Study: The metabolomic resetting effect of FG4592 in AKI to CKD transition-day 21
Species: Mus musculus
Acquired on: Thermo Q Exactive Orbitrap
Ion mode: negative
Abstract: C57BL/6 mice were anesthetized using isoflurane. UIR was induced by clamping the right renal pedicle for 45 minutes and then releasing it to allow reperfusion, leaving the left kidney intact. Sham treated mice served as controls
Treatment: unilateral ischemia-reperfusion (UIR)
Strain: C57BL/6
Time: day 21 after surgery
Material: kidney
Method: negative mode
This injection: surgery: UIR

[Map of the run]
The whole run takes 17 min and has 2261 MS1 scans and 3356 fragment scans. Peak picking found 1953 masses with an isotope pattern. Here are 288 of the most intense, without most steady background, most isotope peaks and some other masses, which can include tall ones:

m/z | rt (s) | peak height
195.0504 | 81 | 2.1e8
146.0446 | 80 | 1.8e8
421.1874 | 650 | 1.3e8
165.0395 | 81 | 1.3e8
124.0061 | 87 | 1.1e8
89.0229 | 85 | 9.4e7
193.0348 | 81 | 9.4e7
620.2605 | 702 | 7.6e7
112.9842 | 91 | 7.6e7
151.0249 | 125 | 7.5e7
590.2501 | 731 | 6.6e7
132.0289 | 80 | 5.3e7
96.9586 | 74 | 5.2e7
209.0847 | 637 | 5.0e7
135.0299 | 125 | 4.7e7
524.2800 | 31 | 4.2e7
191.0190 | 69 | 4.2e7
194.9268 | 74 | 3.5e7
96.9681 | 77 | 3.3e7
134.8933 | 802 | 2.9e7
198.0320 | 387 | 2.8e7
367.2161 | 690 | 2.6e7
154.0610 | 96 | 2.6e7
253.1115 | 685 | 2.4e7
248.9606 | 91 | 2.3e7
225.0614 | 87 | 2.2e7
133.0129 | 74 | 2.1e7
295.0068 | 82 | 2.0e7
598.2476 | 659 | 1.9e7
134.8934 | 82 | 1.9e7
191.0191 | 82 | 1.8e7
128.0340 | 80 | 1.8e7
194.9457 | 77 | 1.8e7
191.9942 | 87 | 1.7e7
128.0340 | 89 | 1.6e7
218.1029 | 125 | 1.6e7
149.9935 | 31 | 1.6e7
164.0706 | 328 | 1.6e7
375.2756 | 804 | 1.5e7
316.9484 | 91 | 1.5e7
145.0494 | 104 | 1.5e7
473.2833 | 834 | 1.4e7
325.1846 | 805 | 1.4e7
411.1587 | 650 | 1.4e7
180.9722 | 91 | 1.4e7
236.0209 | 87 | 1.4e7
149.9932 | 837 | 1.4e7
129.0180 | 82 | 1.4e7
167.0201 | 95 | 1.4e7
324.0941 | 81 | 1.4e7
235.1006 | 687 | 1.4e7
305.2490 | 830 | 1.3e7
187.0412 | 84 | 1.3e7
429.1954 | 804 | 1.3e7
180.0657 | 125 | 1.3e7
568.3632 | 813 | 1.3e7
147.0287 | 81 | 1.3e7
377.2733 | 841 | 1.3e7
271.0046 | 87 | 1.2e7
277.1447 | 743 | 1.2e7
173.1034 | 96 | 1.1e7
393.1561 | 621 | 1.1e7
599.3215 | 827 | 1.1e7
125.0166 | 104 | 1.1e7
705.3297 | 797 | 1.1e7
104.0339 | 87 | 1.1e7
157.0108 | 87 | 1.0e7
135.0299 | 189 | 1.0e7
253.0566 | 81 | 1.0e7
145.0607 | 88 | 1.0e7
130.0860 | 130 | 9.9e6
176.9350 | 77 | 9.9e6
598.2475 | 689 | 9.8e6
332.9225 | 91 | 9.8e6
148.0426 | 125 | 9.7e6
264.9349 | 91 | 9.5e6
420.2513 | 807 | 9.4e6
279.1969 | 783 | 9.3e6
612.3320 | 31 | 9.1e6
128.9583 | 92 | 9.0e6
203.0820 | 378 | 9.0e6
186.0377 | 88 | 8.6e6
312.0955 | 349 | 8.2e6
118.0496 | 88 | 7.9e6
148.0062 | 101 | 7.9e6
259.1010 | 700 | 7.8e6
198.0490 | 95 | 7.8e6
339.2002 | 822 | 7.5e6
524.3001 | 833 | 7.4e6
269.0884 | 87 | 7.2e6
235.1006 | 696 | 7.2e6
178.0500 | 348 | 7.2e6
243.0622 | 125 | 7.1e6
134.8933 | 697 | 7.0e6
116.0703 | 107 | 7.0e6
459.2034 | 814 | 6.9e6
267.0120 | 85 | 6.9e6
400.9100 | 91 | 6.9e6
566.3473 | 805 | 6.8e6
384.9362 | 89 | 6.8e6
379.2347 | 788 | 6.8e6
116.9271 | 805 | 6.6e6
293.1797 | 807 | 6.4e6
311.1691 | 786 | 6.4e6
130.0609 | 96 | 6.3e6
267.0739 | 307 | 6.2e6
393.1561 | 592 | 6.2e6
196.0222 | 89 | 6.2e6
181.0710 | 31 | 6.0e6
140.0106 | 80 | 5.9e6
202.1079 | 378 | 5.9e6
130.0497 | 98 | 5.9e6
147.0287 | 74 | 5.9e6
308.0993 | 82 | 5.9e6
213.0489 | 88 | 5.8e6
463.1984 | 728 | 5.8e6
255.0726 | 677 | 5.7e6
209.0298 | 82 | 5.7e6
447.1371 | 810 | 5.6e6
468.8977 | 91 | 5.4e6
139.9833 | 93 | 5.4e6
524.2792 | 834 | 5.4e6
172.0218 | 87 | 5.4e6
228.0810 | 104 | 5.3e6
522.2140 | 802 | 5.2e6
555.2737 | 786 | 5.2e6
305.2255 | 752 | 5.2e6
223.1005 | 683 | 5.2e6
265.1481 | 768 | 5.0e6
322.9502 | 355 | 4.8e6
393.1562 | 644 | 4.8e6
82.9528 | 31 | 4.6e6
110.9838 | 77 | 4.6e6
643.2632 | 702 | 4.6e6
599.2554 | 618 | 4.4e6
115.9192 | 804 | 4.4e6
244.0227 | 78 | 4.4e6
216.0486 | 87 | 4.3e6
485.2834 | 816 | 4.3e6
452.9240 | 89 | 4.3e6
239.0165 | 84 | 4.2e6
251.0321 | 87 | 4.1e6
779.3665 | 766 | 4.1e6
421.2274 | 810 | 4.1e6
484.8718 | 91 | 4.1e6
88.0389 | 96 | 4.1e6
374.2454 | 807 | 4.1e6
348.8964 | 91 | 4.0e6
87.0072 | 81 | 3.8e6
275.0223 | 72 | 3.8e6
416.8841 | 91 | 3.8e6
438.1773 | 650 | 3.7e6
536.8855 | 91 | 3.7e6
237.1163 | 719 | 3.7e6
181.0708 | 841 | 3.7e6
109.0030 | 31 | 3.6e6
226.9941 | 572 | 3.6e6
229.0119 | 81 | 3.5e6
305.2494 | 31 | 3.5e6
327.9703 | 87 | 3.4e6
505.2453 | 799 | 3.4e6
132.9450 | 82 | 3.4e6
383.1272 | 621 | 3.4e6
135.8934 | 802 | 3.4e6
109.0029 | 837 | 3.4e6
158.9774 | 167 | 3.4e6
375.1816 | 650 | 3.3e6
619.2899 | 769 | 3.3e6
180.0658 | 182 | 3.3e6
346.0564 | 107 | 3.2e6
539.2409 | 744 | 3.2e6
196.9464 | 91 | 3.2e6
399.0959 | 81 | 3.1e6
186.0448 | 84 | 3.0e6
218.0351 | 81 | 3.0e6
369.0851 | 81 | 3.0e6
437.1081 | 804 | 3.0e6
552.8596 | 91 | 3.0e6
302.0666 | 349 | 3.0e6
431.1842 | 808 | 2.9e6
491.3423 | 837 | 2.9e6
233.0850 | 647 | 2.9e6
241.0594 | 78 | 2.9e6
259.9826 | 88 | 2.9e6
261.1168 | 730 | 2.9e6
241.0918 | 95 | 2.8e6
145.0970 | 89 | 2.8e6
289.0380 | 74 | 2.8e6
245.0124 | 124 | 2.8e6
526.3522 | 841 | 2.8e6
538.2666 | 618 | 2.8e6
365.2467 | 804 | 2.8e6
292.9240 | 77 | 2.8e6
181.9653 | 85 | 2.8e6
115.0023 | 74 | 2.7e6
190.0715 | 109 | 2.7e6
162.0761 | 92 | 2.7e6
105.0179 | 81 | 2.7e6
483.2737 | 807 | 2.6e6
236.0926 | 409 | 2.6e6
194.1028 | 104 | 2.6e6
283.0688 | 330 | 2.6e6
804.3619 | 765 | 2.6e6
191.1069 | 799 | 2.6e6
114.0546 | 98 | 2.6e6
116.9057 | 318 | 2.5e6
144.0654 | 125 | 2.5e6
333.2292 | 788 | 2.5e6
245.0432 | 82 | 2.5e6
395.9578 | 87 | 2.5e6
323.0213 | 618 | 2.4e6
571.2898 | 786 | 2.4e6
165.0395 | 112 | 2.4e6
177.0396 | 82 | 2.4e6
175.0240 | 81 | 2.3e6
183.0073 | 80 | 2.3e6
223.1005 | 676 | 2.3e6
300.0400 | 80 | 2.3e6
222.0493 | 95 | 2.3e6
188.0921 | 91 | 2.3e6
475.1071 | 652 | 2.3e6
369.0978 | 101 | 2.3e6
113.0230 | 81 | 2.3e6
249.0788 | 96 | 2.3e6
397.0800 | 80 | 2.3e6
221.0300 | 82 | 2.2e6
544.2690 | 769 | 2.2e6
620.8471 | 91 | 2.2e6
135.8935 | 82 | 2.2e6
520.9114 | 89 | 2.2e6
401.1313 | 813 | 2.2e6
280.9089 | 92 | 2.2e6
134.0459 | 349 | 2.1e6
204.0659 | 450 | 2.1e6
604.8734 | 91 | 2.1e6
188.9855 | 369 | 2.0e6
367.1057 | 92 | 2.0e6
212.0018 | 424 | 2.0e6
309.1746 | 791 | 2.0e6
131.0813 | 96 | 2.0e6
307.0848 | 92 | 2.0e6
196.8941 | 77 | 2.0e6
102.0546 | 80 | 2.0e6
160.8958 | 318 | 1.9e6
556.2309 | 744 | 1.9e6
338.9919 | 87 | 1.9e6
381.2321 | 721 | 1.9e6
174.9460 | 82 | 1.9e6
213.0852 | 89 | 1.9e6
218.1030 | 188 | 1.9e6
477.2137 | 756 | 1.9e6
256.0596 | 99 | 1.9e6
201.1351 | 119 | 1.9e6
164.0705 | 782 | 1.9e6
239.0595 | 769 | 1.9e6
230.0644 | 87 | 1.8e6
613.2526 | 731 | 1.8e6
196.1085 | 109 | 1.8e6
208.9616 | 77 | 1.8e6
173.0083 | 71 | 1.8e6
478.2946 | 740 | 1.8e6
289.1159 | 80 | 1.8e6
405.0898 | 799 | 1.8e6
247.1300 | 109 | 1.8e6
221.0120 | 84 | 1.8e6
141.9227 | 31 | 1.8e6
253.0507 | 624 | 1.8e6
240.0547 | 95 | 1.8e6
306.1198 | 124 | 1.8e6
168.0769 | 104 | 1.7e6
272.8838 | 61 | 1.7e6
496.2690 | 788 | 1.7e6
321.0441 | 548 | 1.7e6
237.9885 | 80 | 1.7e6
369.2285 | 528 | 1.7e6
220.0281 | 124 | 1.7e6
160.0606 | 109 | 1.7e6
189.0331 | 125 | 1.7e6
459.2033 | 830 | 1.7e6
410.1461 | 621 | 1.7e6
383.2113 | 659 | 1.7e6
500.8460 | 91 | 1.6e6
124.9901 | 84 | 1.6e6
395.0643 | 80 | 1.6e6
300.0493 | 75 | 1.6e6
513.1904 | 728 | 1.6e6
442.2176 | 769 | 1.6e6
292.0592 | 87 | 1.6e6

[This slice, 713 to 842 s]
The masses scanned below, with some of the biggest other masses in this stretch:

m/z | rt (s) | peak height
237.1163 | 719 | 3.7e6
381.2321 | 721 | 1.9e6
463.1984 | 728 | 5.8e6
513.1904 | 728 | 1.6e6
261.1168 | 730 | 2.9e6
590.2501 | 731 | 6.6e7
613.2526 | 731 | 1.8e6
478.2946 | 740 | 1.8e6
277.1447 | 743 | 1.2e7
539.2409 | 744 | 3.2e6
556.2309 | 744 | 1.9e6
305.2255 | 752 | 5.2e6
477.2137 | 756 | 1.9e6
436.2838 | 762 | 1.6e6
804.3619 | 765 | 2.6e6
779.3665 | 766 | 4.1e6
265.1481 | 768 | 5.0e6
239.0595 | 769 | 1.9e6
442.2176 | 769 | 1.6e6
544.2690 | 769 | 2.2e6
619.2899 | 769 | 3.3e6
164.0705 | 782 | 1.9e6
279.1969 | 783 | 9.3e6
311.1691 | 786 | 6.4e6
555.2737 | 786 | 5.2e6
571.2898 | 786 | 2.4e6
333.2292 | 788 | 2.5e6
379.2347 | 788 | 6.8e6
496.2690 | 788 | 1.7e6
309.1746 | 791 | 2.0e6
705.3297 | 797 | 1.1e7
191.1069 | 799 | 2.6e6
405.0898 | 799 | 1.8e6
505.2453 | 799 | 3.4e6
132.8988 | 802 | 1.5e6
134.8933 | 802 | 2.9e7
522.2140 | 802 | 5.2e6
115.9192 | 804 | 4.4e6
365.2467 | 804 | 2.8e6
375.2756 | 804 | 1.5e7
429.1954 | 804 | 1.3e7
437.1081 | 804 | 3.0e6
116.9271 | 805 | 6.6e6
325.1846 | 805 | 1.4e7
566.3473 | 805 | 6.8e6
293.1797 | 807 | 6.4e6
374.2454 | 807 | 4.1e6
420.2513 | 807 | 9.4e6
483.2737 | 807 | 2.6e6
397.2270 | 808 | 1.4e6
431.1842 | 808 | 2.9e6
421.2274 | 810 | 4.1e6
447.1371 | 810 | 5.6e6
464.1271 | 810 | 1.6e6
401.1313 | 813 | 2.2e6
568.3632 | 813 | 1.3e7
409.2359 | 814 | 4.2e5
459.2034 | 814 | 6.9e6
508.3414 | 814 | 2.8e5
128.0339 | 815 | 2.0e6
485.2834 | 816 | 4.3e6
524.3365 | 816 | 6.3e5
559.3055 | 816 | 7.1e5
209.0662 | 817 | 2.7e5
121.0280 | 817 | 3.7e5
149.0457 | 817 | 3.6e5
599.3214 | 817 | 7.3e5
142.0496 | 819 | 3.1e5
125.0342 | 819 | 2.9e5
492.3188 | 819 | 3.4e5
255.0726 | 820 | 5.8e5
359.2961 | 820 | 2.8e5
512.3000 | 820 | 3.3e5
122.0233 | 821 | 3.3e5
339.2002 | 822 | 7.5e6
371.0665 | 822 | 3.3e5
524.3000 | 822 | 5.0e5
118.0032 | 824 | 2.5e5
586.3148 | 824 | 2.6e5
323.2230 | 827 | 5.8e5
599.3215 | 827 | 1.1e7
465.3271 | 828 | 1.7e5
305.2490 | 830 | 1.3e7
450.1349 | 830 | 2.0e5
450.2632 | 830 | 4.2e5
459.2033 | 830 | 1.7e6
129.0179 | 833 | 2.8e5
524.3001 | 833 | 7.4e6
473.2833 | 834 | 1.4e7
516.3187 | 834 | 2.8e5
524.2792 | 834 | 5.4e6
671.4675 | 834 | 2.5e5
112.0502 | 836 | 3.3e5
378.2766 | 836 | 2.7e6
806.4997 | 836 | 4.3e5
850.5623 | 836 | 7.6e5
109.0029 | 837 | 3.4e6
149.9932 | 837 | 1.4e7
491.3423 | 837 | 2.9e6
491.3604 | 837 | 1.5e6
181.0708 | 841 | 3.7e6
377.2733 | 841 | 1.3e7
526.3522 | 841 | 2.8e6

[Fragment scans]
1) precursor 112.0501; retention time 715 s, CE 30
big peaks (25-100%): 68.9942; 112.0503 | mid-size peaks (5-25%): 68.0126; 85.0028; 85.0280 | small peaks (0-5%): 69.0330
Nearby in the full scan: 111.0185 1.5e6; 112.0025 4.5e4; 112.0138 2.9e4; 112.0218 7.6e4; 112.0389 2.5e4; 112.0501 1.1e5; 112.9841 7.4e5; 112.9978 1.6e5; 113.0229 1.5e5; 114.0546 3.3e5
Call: Tentative composition C4H6N3O-. The spectrum may be mixed.

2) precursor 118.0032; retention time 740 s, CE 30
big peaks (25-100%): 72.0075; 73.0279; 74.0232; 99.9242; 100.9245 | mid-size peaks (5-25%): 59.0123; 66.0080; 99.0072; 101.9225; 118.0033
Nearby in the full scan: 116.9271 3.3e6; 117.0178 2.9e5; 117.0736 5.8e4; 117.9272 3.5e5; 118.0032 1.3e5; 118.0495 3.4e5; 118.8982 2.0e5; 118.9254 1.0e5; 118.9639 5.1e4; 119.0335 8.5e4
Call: Unassigned. The spectrum may be mixed.

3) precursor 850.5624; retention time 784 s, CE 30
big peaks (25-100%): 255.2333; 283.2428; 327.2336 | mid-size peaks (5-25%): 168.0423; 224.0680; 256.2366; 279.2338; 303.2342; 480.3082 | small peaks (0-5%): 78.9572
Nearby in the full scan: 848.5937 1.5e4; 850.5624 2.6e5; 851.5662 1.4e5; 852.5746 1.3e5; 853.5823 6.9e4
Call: Probably PC 38:6, C46H80NO8P, as [M+HCOO]-. A better scan would help confirm this.
Assigned peaks:
  327.2336 C22H31O2-
  283.2428 C21H31-
  255.2333 C16H31O2-
  78.9572 O3P-

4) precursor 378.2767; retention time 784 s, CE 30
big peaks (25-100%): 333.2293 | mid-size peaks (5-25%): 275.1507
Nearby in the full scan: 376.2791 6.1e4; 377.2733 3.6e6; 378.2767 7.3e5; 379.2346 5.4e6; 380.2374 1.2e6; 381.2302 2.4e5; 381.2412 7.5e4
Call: Tentative formulas, best first: C21H36N3O3- 0.08.

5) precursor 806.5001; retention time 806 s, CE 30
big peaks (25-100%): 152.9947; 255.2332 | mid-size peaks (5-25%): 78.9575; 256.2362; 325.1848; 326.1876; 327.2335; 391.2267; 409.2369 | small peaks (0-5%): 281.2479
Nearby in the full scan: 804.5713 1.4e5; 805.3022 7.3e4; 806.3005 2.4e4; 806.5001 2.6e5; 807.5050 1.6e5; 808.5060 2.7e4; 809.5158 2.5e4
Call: Lipid PS 38:6 (C44H74NO10P, [M-H]-); chains and positions are not fixed.
Assigned peaks:
  327.2335 C22H31O2-
  255.2332 C16H31O2-
  152.9947 C3H6O5P-
  78.9575 O3P-

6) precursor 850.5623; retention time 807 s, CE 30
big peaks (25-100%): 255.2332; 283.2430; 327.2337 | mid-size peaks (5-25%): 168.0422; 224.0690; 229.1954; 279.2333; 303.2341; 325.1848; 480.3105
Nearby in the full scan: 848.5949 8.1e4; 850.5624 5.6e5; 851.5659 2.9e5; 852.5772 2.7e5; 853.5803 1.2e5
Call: Lipid PC 38:6 (C46H80NO8P, [M+HCOO]-); chains and positions are not fixed.
Assigned peaks:
  327.2337 C22H31O2-
  283.2430 C21H31-
  279.2333 C18H31O2-
  255.2332 C16H31O2-
  229.1954 C17H25-

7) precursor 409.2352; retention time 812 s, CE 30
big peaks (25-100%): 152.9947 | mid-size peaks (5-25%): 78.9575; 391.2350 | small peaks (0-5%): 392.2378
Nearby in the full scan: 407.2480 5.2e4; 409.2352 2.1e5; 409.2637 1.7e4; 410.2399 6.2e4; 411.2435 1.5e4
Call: Probably LPA 16:0, C19H39O7P, as [M-H]-.
Assigned peaks:
  152.9947 C3H6O5P-
  78.9575 O3P-

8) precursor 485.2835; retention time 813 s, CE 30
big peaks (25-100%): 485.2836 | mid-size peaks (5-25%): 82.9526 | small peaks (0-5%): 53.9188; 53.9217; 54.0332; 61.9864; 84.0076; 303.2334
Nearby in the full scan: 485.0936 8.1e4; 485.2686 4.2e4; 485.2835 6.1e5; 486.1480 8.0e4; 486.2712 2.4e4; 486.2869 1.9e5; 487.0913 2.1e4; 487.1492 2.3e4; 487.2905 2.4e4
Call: Low-mass fragments fit 84.0076 C3H2NO2-, 54.0332 C3H4N-.

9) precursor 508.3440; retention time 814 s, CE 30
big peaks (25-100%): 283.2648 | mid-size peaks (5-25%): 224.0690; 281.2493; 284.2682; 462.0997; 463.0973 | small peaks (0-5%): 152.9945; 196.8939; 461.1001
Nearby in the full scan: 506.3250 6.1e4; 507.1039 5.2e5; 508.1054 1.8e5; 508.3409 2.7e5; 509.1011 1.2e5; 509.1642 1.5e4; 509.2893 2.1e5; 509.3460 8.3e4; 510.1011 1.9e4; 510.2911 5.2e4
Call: C25H51NO7P-; most likely C25H52NO7P as [M-H]-. No structure assigned.
Assigned peaks:
  283.2648 C18H35O2-
  281.2493 C18H33O2-
Chance of each structure for C25H52NO7P [M-H]-:
  CCCCCCCCCCCCCCCCCC(=O)OCC(O)COP(=O)(O)OCCN(C)C: 47%
  none of these: 53%

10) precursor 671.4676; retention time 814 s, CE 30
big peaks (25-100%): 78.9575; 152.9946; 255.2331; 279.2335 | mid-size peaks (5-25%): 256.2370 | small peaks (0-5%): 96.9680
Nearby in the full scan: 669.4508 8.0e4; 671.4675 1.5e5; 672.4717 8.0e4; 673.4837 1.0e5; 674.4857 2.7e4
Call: C37H68O8P-; most likely C37H69O8P as [M-H]-. No structure assigned. Class: Glycerophospholipids.
Assigned peaks:
  279.2335 C18H31O2-
  255.2331 C16H31O2-
  152.9946 C3H6O5P-
  78.9575 O3P-

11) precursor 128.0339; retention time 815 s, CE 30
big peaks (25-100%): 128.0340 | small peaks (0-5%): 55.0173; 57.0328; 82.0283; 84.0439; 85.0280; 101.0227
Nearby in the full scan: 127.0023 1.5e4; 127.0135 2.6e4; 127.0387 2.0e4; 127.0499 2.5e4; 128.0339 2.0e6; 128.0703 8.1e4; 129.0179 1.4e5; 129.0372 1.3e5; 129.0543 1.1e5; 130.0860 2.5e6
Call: Tentative composition C5H6NO3-. A better scan would help confirm this.
Assigned peaks:
  128.0340 C5H6NO3- precursor
  101.0227 C4H5O3- loss of HCN
  85.0280 C4H5O2- loss of HNCO
  84.0439 C4H6NO- loss of CO2
  82.0283 C4H4NO- loss of CH2O2
  57.0328 C3H5O- loss of C2HNO2
  55.0173 C3H3O- loss of C2H3NO2

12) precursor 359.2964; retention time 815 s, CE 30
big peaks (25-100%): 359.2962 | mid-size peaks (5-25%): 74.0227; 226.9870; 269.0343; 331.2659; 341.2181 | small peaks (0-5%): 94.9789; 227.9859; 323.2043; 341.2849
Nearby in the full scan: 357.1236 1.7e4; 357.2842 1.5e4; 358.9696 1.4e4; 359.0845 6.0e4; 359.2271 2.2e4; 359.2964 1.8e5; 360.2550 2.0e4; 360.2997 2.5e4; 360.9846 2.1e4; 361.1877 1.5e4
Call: Precursor loses C2H4 to 331.2659. Low-mass fragments fit 74.0227 C2H4NO2-. Commonly read as 74.0227 (glycinate), though other structures fit.

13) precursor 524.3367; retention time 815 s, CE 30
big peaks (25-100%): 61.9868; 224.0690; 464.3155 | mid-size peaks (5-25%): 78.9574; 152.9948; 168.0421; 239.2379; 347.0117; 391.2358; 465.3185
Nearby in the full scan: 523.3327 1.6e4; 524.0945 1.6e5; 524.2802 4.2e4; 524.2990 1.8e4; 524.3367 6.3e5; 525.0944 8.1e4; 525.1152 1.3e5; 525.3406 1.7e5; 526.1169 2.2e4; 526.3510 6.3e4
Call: Ion formula C25H51NO8P-; adduct and structure open. A better scan would help confirm this.

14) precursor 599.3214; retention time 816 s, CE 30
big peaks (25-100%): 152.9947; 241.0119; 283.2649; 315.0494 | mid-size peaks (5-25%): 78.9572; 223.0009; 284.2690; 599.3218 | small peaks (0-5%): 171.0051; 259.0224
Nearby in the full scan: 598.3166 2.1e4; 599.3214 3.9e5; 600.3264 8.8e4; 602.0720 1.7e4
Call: [M-H]- of LPI 18:0, C27H53O12P (rule-based lipid annotation).
Assigned peaks:
  599.3218 C27H52O12P- precursor
  283.2649 C18H35O2-
  171.0051 C3H8O6P-
  152.9947 C3H6O5P-
  78.9572 O3P-

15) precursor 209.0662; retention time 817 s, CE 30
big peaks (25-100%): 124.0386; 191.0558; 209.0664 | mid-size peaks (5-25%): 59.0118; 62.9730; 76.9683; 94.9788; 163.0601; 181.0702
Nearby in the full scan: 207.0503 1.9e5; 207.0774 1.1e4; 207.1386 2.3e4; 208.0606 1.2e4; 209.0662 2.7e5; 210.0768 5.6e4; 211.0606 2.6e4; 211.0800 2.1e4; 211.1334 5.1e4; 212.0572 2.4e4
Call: Tentative composition C7H13O7-. A better scan would help confirm this.
Assigned peaks:
  209.0664 C7H13O7- precursor
  191.0558 C7H11O6- loss of H2O
  181.0702 C6H13O6- loss of CO
  163.0601 C6H11O5- loss of CH2O2
  59.0118 C2H3O2-

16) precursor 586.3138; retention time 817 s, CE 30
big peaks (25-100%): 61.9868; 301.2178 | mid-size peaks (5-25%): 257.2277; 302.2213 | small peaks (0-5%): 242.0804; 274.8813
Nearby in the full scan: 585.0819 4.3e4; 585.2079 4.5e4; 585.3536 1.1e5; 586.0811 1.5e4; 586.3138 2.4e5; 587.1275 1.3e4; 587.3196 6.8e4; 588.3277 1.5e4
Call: Tentative composition C29H49NO9P-.
Assigned peaks:
  301.2178 C20H29O2-
  257.2277 C19H29-

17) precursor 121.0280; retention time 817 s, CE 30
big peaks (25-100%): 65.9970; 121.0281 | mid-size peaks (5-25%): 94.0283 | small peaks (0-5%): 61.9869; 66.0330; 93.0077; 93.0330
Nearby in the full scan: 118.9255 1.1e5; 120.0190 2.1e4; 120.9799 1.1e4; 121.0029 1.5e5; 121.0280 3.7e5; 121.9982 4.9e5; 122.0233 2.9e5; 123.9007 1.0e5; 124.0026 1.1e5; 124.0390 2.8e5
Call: Tentative composition C7H5O2-.

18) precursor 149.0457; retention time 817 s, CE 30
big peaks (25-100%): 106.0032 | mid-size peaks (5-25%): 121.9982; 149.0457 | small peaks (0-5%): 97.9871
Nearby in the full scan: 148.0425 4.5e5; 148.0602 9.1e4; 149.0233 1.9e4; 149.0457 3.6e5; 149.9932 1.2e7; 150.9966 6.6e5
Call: Ion formula C5H9O5-; adduct and structure open. Another ion of the same compound would help confirm this. Some main peaks are unassigned, so the spectrum may be mixed.

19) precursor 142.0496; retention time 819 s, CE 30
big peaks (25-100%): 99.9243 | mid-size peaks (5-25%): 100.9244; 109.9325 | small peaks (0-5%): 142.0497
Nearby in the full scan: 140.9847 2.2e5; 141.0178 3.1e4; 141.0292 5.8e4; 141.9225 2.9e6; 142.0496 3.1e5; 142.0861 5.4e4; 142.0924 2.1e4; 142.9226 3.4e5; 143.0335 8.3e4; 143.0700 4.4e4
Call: Reads as inorganic or metal-containing ion. The spectrum may be mixed.

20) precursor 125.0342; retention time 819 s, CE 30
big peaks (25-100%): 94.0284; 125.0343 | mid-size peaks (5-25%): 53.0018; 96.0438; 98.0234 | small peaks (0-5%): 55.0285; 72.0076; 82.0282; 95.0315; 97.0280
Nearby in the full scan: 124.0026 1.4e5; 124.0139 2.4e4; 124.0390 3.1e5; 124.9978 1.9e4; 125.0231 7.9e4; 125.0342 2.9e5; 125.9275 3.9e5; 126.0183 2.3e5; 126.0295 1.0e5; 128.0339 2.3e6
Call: C5H5N2O2-; most likely C5H6N2O2 as [M-H]-. No structure assigned.

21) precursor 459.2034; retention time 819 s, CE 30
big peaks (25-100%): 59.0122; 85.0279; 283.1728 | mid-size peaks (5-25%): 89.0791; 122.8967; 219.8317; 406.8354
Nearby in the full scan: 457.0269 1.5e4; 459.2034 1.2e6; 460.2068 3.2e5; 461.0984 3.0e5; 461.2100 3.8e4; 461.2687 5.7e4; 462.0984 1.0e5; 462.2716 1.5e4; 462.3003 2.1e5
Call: Tentative formulas, best first: C18H35O13- 0.21; C25H31O8- 0.17. Precursor loses C6H8O6 to 283.1728. Low-mass fragments fit 59.0122 C2H3O2-.

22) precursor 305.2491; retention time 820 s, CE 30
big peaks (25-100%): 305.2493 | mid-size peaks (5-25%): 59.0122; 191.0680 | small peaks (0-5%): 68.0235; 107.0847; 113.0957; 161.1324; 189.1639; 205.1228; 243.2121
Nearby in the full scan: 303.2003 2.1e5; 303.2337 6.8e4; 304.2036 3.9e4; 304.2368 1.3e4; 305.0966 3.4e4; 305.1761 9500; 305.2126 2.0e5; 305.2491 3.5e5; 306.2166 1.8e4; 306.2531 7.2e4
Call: Tentative composition C20H33O2-. Possibly formed in the source.
Assigned peaks:
  305.2493 C20H33O2- precursor
  243.2121 C18H27- loss of C2H6O2
  205.1228 C13H17O2-
  189.1639 C14H21-
  161.1324 C12H17-
  113.0957 C7H13O-
  107.0847 C8H11-
  59.0122 C2H3O2-

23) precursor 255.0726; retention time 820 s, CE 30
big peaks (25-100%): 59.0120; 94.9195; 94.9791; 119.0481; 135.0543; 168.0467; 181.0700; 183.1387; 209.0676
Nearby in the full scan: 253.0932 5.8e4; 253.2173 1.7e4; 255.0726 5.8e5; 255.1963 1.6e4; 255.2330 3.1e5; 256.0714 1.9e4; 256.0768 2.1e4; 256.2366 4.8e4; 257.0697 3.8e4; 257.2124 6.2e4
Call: Tentative composition C8H15O9-. Another ion of the same compound would help confirm this.

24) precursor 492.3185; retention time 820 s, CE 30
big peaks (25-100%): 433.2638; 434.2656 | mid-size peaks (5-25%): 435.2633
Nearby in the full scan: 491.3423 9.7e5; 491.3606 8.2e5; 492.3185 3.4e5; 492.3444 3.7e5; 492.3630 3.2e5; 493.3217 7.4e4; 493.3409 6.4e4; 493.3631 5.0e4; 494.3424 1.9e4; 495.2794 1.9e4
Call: No confident match or formula. The spectrum may be mixed.

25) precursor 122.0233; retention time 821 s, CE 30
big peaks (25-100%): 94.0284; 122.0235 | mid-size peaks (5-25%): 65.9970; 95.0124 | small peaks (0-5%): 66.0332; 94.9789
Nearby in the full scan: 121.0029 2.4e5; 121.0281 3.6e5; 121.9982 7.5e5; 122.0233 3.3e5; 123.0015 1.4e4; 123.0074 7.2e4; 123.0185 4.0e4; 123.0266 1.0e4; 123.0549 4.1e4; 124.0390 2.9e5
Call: C6H4NO2-; most likely C6H5NO2 as [M-H]-. No structure assigned. The spectrum may be mixed.
Assigned peaks:
  122.0235 C6H4NO2- precursor
  95.0124 C5H3O2- loss of HCN
  94.0284 C5H4NO- loss of CO
  66.0332 C4H4N- loss of C2O2
  65.9970 C3NO- loss of C3H4O

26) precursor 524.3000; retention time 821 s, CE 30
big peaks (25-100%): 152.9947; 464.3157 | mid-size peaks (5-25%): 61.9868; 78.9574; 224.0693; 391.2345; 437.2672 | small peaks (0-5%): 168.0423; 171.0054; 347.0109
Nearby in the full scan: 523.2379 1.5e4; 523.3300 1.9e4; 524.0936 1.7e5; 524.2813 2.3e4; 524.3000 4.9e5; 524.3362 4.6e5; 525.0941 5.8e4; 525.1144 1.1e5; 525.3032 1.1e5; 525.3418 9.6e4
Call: Ion formula C24H47NO9P-; adduct and structure open. Class: Glycerophospholipids.
Assigned peaks:
  152.9947 C3H6O5P-
  78.9574 O3P-

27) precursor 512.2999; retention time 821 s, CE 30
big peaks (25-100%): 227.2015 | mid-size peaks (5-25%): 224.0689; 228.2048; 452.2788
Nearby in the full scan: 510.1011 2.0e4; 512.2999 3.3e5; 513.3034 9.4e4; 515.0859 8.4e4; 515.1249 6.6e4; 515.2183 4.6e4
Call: lysophosphatidylcholine; LPC 14:0; C22H46NO7P; [M+HCOO]-.
Assigned peaks:
  227.2015 C14H27O2-

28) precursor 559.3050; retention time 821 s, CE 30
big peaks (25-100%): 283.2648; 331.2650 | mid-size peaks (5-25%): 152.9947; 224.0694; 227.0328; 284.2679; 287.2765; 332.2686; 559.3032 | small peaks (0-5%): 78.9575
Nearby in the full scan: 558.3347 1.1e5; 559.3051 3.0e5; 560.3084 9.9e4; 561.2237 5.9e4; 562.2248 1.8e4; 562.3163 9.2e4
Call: lysophosphatidylglycerol; LPG 22:4; C28H49O9P; [M-H]-.
Assigned peaks:
  559.3032 C28H48O9P- precursor
  331.2650 C22H35O2-
  283.2648 C18H35O2-
  152.9947 C3H6O5P-

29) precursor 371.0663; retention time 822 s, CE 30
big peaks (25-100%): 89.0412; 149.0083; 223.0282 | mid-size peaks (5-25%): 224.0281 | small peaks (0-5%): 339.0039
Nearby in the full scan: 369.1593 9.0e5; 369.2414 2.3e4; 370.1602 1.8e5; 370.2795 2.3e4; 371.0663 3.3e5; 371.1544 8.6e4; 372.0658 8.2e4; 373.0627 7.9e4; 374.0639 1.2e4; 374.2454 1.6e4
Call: Tentative formulas, best first: C13H15N4O7S- 0.38.

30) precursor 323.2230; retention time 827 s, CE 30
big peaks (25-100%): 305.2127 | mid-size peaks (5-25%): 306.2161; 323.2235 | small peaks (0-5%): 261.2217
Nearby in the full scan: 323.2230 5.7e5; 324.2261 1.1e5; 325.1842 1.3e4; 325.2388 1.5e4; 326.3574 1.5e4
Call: C19H31O4-; most likely C19H32O4 as [M-H]-. No structure assigned.
Assigned peaks:
  323.2235 C19H31O4- precursor
  305.2127 C19H29O3- loss of H2O
  261.2217 C18H29O- loss of CH2O3
Chance of each structure for C19H32O4 [M-H]-:
  CCCCCC=CCC1C(O)CC(=O)C1CCCCCC(=O)O: 16%
  CCCCCC=CCC1C2CC(OO2)C1CCCCCC(=O)O: 13%
  5-butyl-2-(7-carboxyheptyl)cyclohex-3-ene-1-carboxylic acid, CCCCC1C=CC(CCCCCCCC(=O)O)C(C(=O)O)C1: 9%
  O=C(O)CCCCCCCC1=C(CCCCCCCC(=O)O)C1 (in silico): 4%
  none of these: 58%

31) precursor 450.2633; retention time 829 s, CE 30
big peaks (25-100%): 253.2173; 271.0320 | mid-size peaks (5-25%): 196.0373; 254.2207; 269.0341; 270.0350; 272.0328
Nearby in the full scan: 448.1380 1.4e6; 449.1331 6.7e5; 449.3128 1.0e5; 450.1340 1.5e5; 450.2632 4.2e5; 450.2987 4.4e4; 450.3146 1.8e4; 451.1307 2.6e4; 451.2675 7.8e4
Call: lysophosphatidylethanolamine; LPE 16:1; C21H42NO7P; [M-H]-.
Assigned peaks:
  253.2173 C16H29O2-

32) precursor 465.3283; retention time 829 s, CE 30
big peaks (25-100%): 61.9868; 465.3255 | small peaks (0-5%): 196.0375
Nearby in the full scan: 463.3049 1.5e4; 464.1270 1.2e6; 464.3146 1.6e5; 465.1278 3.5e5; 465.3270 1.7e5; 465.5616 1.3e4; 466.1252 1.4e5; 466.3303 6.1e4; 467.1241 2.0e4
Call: Tentative formulas, best first: C26H45N2O5- 0.09. The spectrum may be mixed.

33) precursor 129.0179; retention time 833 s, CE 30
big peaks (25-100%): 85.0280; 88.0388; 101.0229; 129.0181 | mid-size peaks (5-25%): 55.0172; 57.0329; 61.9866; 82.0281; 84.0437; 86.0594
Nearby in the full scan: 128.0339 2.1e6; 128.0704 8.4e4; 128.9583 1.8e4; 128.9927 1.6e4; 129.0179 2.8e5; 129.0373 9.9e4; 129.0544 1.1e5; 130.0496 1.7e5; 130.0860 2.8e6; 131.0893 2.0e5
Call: Tentative composition C5H5O4-. This spectrum alone may not be enough to confirm it.

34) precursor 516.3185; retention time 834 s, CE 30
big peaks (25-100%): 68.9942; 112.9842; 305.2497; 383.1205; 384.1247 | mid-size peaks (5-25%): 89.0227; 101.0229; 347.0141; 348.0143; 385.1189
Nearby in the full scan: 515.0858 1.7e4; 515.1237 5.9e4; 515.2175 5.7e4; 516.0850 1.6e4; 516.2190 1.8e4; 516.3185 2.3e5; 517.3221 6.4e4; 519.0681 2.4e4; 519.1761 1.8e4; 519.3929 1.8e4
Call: Low-mass fragments fit 89.0227 C3H5O3-.

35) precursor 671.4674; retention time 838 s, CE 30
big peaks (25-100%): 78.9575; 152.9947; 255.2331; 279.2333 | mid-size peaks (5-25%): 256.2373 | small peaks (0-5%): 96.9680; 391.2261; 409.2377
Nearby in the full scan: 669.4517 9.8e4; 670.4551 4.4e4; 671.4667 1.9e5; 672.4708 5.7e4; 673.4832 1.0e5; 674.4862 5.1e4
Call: C37H68O8P-; most likely C37H69O8P as [M-H]-. No structure assigned. Class: Glycerophospholipids.
Assigned peaks:
  279.2333 C18H31O2-
  255.2331 C16H31O2-
  152.9947 C3H6O5P-
  78.9575 O3P-

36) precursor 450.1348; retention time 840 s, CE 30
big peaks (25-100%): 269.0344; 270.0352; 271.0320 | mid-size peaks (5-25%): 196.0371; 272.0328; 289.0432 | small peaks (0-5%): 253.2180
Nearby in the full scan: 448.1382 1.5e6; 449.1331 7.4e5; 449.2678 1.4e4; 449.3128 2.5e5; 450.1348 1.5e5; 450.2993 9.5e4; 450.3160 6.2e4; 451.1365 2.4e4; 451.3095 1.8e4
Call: Tentative formulas, best first: C16H24N3O12- 0.64; C14H29NO13P- 0.30. Under C16H24N3O12-: fragment formulas: 289.0432 C13H9N2O6-, 271.0320 C13H7N2O5-. The spectrum may be mixed.

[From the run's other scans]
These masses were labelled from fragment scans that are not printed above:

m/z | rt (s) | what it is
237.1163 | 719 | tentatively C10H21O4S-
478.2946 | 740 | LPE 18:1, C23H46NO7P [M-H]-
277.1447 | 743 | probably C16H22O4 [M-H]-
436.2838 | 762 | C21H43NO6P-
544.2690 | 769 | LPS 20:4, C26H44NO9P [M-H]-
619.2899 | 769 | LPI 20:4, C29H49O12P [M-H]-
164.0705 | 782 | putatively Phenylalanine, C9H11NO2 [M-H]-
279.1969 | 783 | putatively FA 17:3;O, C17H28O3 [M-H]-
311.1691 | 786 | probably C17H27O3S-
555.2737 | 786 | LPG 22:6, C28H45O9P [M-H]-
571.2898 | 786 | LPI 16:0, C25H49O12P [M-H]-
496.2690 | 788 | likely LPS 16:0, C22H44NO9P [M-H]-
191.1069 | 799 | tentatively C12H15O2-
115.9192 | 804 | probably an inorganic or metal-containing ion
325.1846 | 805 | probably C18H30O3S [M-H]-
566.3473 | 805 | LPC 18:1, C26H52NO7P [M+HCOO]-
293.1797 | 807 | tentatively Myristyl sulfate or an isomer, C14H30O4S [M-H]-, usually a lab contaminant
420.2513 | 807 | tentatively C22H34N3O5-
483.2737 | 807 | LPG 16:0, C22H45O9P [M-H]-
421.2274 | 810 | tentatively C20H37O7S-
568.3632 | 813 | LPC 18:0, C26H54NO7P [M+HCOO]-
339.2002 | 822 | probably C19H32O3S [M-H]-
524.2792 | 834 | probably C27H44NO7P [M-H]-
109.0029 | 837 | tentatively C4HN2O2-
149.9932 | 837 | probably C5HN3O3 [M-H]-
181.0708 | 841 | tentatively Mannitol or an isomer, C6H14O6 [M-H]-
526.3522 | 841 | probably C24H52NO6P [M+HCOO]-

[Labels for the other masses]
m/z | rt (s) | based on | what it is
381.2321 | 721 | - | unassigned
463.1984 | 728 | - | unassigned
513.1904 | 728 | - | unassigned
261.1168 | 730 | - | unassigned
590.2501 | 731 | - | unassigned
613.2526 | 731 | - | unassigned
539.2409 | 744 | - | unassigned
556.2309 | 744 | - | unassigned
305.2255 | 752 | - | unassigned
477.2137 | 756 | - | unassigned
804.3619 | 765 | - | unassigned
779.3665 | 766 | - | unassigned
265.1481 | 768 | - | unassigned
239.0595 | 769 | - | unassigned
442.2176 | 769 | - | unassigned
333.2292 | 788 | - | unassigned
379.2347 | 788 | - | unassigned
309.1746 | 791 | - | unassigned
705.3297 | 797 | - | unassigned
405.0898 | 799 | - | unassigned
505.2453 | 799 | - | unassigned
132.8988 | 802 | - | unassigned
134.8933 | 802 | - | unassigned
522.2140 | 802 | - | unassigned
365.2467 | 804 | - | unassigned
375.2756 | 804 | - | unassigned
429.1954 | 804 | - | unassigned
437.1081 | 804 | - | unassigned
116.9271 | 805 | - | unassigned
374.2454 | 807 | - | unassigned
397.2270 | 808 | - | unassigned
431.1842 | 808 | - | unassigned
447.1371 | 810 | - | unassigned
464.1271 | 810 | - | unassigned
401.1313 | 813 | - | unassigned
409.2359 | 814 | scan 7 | likely LPA 16:0, C19H39O7P [M-H]-
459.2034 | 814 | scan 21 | unassigned
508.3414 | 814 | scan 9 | probably C25H52NO7P [M-H]-
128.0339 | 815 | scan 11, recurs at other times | tentatively C5H6NO3- (perhaps background, or a peak's tail)
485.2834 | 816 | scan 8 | unassigned
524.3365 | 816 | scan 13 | probably C25H51NO8P-
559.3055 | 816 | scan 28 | LPG 22:4, C28H49O9P [M-H]-
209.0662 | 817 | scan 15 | tentatively C7H13O7-
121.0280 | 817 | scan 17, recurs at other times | tentatively C7H5O2- (perhaps background, or a peak's tail)
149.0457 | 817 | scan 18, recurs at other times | probably C5H9O5- (the spectrum may be mixed) (perhaps background, or a peak's tail)
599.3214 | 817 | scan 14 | LPI 18:0, C27H53O12P [M-H]-
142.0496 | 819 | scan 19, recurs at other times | probably an inorganic or metal-containing ion (perhaps background, or a peak's tail)
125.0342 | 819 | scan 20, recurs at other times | probably C5H6N2O2 [M-H]- (perhaps background, or a peak's tail)
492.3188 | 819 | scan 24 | unassigned
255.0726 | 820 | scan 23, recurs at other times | tentatively C8H15O9- (perhaps background, or a peak's tail)
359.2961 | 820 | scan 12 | unassigned
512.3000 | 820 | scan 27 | LPC 14:0, C22H46NO7P [M+HCOO]-
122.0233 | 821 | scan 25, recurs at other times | probably C6H5NO2 [M-H]- (the spectrum may be mixed) (perhaps background, or a peak's tail)
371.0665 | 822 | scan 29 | unassigned
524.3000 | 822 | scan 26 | C24H47NO9P-
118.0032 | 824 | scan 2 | unassigned
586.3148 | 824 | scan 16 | tentatively C29H49NO9P-
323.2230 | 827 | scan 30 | probably C19H32O4 [M-H]-
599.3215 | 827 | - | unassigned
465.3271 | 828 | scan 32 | unassigned
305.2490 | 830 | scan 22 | tentatively C20H33O2-
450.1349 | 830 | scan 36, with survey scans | probably an isotope peak of 448.1380
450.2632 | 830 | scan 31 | LPE 16:1, C21H42NO7P [M-H]-
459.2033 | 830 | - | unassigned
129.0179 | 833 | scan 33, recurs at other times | tentatively C5H5O4- (perhaps background, or a peak's tail)
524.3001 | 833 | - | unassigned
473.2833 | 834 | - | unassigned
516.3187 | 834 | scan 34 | unassigned
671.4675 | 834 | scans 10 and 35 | probably C37H69O8P [M-H]-
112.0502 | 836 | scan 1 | tentatively C4H6N3O- (the spectrum may be mixed)
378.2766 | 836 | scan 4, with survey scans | probably an isotope peak of 377.2733
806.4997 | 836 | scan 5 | PS 38:6, C44H74NO10P [M-H]-
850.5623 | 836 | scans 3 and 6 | likely PC 38:6, C46H80NO8P [M+HCOO]-
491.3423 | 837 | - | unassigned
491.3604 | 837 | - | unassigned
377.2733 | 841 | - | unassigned